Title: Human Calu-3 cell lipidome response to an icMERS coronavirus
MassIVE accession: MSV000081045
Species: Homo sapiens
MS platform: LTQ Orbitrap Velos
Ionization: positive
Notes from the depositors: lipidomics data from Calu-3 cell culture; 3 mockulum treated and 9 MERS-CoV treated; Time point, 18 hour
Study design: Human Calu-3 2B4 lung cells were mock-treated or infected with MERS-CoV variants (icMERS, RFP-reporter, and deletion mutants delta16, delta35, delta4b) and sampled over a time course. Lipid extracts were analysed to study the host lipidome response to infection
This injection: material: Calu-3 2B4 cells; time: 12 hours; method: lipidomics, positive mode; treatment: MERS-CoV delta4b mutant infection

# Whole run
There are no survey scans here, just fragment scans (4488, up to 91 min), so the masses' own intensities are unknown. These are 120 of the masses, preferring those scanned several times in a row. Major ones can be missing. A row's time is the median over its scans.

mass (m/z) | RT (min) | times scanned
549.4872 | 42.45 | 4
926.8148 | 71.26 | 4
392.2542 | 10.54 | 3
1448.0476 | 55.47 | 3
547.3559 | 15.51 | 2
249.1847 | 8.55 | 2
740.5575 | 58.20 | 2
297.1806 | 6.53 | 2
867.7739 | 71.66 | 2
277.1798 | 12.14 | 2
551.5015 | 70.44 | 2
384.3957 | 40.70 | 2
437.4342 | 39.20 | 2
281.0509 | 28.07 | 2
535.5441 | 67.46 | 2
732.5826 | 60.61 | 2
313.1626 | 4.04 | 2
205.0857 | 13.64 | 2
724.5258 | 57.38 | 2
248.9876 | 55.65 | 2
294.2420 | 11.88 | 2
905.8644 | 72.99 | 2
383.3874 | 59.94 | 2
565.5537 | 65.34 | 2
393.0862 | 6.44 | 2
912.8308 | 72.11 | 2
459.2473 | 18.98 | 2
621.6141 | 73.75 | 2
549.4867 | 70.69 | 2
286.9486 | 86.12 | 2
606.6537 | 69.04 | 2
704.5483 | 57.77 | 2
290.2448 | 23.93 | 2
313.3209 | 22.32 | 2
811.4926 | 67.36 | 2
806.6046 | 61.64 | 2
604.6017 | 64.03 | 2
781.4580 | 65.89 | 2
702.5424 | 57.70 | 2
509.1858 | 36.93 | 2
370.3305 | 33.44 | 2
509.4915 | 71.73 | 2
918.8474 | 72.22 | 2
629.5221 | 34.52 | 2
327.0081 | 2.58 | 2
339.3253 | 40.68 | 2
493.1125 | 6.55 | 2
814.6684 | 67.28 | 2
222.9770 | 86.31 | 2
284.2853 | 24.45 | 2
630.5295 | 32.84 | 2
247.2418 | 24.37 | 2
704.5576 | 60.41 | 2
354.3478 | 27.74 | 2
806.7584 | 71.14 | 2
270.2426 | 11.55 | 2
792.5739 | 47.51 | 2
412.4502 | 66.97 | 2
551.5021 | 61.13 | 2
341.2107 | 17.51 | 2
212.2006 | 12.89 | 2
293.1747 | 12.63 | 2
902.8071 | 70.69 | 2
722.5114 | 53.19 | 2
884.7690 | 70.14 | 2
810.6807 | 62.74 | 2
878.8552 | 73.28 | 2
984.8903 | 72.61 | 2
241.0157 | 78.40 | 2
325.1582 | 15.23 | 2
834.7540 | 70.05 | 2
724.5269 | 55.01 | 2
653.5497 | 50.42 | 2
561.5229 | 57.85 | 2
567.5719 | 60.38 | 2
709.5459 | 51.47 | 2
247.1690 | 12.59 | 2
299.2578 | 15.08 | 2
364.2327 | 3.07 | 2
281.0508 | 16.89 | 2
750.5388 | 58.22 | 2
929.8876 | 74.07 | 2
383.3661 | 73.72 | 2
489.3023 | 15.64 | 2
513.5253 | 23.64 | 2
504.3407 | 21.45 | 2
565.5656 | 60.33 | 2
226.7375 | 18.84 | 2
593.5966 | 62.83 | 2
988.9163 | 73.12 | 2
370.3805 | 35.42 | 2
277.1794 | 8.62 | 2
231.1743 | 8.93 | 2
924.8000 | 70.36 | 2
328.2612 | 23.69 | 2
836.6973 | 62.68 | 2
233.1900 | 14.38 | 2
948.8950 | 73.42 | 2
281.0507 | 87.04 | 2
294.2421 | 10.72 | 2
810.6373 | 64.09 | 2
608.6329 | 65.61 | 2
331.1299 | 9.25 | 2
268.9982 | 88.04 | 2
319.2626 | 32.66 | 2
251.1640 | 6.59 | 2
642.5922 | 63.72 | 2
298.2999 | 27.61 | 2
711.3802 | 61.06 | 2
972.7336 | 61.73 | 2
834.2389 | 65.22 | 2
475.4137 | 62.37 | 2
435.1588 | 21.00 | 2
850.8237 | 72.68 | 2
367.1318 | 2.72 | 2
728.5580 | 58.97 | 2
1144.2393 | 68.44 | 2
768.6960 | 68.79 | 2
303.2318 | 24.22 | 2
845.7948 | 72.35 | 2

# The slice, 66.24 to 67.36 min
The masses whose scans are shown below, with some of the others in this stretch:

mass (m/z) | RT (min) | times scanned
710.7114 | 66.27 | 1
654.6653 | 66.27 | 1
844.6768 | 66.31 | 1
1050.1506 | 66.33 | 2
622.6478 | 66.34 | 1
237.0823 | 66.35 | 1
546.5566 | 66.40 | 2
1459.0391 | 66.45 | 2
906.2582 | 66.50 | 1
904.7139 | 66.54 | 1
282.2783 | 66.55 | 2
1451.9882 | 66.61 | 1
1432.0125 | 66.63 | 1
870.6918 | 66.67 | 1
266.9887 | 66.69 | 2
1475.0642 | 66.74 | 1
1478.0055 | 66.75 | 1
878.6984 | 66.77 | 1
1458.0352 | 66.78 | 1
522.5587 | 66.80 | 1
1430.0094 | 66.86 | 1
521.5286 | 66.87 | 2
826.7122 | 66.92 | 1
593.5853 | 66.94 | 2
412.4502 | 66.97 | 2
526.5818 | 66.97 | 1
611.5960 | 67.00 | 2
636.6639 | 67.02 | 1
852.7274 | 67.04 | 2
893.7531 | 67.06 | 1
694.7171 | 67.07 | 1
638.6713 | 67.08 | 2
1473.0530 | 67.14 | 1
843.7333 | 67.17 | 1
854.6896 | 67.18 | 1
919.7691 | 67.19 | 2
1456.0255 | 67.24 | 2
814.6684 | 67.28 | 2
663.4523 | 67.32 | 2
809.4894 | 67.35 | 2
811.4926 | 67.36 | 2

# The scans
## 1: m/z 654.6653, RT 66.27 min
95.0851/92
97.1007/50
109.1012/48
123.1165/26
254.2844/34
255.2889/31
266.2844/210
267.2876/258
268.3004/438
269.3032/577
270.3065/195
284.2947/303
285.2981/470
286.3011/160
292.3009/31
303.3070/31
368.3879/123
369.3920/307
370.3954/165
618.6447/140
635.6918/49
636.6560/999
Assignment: Ion formula probably C42H86NO3+. The selected precursor is its M+2 isotope peak.

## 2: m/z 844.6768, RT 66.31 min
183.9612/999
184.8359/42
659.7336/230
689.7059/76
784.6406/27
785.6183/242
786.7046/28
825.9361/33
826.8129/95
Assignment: Ion formula probably C48H95NO8P+. A better scan would help confirm this. Some main peaks are unassigned, so the spectrum may be mixed.

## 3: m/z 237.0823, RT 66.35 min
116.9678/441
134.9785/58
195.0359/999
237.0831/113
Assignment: Likely inorganic or metal-containing ion.

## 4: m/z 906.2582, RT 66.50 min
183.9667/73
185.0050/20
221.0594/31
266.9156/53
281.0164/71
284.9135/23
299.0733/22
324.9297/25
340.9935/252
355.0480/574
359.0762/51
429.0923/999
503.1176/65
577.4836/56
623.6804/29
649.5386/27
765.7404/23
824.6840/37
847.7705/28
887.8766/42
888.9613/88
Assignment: Likely siloxane background ion. A better scan would help confirm this.

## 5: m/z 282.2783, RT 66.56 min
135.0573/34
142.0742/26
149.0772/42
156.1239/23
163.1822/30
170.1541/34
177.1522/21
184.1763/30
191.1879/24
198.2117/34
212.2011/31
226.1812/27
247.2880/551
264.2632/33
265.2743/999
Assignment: Ion formula C18H36NO+; adduct and structure open. A better scan would help confirm this.

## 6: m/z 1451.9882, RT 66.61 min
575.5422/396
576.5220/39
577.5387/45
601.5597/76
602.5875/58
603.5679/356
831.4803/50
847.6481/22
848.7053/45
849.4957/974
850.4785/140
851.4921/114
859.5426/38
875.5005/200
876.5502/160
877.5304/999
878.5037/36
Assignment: Ion formula probably C79H146NaO17P2+. A better scan would help confirm this. Some main peaks are unassigned, so the spectrum may be mixed.

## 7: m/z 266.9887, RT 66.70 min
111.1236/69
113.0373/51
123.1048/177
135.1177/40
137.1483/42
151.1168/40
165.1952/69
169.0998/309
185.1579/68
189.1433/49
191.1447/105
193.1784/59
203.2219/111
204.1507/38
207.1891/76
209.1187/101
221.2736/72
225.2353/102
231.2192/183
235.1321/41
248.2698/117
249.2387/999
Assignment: Likely inorganic or metal-containing ion. A better scan would help confirm this.

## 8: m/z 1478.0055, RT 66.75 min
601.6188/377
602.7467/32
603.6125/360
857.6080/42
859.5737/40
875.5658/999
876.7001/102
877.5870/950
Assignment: Ion formula probably C81H148NaO17P2+. A better scan would help confirm this. Some main peaks are unassigned, so the spectrum may be mixed.

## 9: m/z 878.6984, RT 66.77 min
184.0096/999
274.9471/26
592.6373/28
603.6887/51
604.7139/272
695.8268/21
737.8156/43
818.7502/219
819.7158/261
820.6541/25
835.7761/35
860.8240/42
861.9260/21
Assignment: Ion formula probably C52H97NO7P+. Some main peaks are unassigned, so the spectrum may be mixed.

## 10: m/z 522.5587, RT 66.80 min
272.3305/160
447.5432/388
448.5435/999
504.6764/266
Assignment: Likely inorganic or metal-containing ion.

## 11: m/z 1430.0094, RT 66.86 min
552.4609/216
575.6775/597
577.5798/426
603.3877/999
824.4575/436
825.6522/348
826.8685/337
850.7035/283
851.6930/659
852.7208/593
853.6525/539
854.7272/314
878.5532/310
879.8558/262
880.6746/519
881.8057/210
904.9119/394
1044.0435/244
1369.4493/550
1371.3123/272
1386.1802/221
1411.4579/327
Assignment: Ion formula probably C79H147O17P2+. This ion alone may not settle the call. Some main peaks are unassigned, so the spectrum may be mixed.

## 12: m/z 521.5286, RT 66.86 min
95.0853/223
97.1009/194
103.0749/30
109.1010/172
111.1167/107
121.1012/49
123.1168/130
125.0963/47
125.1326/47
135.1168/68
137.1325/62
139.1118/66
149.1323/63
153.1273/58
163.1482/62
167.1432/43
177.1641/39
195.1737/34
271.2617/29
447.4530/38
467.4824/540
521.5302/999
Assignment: Likely inorganic or metal-containing ion. A better scan would help confirm this.

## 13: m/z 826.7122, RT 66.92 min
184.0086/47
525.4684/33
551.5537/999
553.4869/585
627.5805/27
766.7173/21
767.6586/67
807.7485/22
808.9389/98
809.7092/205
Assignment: Ion formula C49H96NO8+; adduct and structure open. A better scan would help confirm this.

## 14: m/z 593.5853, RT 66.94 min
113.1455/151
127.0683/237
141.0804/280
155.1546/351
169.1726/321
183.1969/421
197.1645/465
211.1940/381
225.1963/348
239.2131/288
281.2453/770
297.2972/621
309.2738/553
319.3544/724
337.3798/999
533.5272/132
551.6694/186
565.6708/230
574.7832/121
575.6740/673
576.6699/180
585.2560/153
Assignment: Ion formula probably C39H77O3+. A better scan would help confirm this.

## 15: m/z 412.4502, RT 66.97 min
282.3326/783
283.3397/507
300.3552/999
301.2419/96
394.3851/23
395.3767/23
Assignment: Ion formula probably C27H58NO+. A better scan would help confirm this. Some main peaks are unassigned, so the spectrum may be mixed.

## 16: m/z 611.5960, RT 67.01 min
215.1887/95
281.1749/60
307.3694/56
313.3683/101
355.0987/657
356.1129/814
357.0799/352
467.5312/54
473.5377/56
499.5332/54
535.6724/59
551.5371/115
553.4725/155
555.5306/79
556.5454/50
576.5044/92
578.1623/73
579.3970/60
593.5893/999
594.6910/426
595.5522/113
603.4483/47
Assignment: Ion formula probably C39H79O4+.

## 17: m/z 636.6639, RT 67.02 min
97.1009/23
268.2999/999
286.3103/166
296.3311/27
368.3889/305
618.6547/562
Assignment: Tentatively N-[(2S,3R)-3-hydroxyoctadecan-2-yl]tetracosanamide, CCCCCCCCCCCCCCCCCCCCCCCC(=O)NC(C)C(O)CCCCCCCCCCCCCCC or a related isomer (C42H85NO2, [M+H]+).
Peak formulas, by exact mass: m/z 618.6547 C42H84NO+ (H2O lost); m/z 368.3889 C24H50NO+; m/z 286.3103 C18H40NO+; m/z 268.2999 C18H38N+

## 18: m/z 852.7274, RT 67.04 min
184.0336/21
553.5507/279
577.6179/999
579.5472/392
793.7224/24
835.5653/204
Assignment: Ion formula probably C51H98NO8+. A better scan would help confirm this.

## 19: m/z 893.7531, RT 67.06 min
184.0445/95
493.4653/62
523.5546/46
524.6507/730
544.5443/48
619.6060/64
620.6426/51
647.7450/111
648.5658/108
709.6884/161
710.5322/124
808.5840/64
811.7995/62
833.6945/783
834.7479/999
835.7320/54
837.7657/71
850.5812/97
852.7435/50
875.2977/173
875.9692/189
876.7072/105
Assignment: Ion formula probably C53H101N2O8+. This ion alone may not settle the call.

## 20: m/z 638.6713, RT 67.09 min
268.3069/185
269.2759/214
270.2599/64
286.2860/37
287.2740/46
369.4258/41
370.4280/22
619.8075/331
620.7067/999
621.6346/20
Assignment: Ion formula probably C42H86NO2+. The selected precursor is its M+2 isotope peak.

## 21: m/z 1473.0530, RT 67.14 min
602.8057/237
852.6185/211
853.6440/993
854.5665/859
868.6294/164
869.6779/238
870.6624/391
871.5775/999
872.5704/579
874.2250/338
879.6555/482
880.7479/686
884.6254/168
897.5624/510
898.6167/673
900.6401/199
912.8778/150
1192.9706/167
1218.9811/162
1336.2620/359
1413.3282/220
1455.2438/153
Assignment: Ion formula probably C81H152NO17P2+. Some main peaks are unassigned, so the spectrum may be mixed.

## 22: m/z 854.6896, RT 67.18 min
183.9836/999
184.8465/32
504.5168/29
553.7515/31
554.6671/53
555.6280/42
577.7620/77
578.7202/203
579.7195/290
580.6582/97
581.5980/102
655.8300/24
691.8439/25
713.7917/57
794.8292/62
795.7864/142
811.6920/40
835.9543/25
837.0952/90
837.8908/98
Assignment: Ion formula probably C48H96NNaO7P+. The selected precursor is its M+2 isotope peak.

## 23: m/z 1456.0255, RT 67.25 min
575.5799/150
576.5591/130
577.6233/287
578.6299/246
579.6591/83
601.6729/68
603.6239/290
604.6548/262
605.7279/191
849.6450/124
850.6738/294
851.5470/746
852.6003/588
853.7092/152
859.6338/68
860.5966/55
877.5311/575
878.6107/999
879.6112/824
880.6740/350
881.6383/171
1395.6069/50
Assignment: Ion formula probably C81H149O17P2+. This ion alone may not settle the call. Some main peaks are unassigned, so the spectrum may be mixed.

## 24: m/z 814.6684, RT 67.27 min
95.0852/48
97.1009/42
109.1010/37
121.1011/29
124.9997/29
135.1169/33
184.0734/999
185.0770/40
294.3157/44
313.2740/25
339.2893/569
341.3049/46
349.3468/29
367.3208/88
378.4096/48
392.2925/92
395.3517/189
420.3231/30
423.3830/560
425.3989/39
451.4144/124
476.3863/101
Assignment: Ion formula C47H93NO7P+; adduct and structure open. Likely class: Glycerophospholipids.
Peak formulas, by exact mass: m/z 476.3863 C26H55NO4P+; m/z 451.4144 C29H55O3+; m/z 423.3830 C27H51O3+; m/z 395.3517 C25H47O3+; m/z 392.2925 C20H43NO4P+; m/z 378.4096 C26H52N+; m/z 367.3208 C23H43O3+; m/z 341.3049 C21H41O3+; m/z 339.2893 C21H39O3+; m/z 294.3157 C20H40N+; m/z 184.0734 C5H15NO4P+; m/z 97.1009 C7H13+; m/z 95.0852 C7H11+

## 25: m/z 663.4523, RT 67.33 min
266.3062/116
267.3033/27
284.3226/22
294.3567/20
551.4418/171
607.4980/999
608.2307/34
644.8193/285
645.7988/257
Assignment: Ion formula C42H64O4P+; adduct and structure open. A better scan would help confirm this. Some main peaks are unassigned, so the spectrum may be mixed.

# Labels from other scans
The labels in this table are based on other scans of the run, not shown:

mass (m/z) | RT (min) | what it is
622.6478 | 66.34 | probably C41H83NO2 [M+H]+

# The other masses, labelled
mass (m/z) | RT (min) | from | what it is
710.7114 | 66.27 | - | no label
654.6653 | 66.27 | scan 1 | perhaps an isotope peak of C42H86NO3+
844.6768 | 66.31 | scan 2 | tentatively C48H95NO8P+ (the spectrum may be mixed)
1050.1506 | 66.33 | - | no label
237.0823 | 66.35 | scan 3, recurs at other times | probably an inorganic or metal-containing ion (perhaps background, or a peak's tail)
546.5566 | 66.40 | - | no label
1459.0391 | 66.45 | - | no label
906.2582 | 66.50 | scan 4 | probably a siloxane background ion
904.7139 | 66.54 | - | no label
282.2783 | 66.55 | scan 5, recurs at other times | probably C18H36NO+ (perhaps background, or a peak's tail)
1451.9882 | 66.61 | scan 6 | tentatively C79H146NaO17P2+ (the spectrum may be mixed)
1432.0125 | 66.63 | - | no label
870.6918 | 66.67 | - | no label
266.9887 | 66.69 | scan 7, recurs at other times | probably an inorganic or metal-containing ion (perhaps background, or a peak's tail)
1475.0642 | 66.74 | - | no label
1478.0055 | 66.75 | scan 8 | tentatively C81H148NaO17P2+ (the spectrum may be mixed)
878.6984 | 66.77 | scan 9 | tentatively C52H97NO7P+ (the spectrum may be mixed)
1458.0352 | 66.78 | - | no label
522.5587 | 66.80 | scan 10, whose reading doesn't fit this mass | no label
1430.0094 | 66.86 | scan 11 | tentatively C79H147O17P2+ (the spectrum may be mixed)
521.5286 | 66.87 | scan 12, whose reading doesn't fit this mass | no label
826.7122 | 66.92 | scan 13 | probably C49H96NO8+
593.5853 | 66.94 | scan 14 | tentatively C39H77O3+
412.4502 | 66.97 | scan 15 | tentatively C27H58NO+ (the spectrum may be mixed)
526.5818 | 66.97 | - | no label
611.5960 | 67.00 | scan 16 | tentatively C39H79O4+
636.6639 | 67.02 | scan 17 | tentatively N-[(2S,3R)-3-hydroxyoctadecan-2-yl]tetracosanamide or an isomer, C42H85NO2 [M+H]+
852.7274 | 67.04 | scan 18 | tentatively C51H98NO8+
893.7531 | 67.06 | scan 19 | tentatively C53H101N2O8+
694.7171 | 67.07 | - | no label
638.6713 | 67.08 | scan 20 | perhaps an isotope peak of C42H86NO2+
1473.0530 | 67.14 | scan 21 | tentatively C81H152NO17P2+ (the spectrum may be mixed)
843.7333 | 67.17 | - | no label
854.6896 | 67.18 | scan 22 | perhaps an isotope peak of C48H96NNaO7P+
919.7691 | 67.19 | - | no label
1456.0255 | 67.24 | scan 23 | tentatively C81H149O17P2+ (the spectrum may be mixed)
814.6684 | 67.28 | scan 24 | C47H93NO7P+
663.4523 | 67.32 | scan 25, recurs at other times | probably C42H64O4P+ (the spectrum may be mixed) (perhaps background, or a peak's tail)
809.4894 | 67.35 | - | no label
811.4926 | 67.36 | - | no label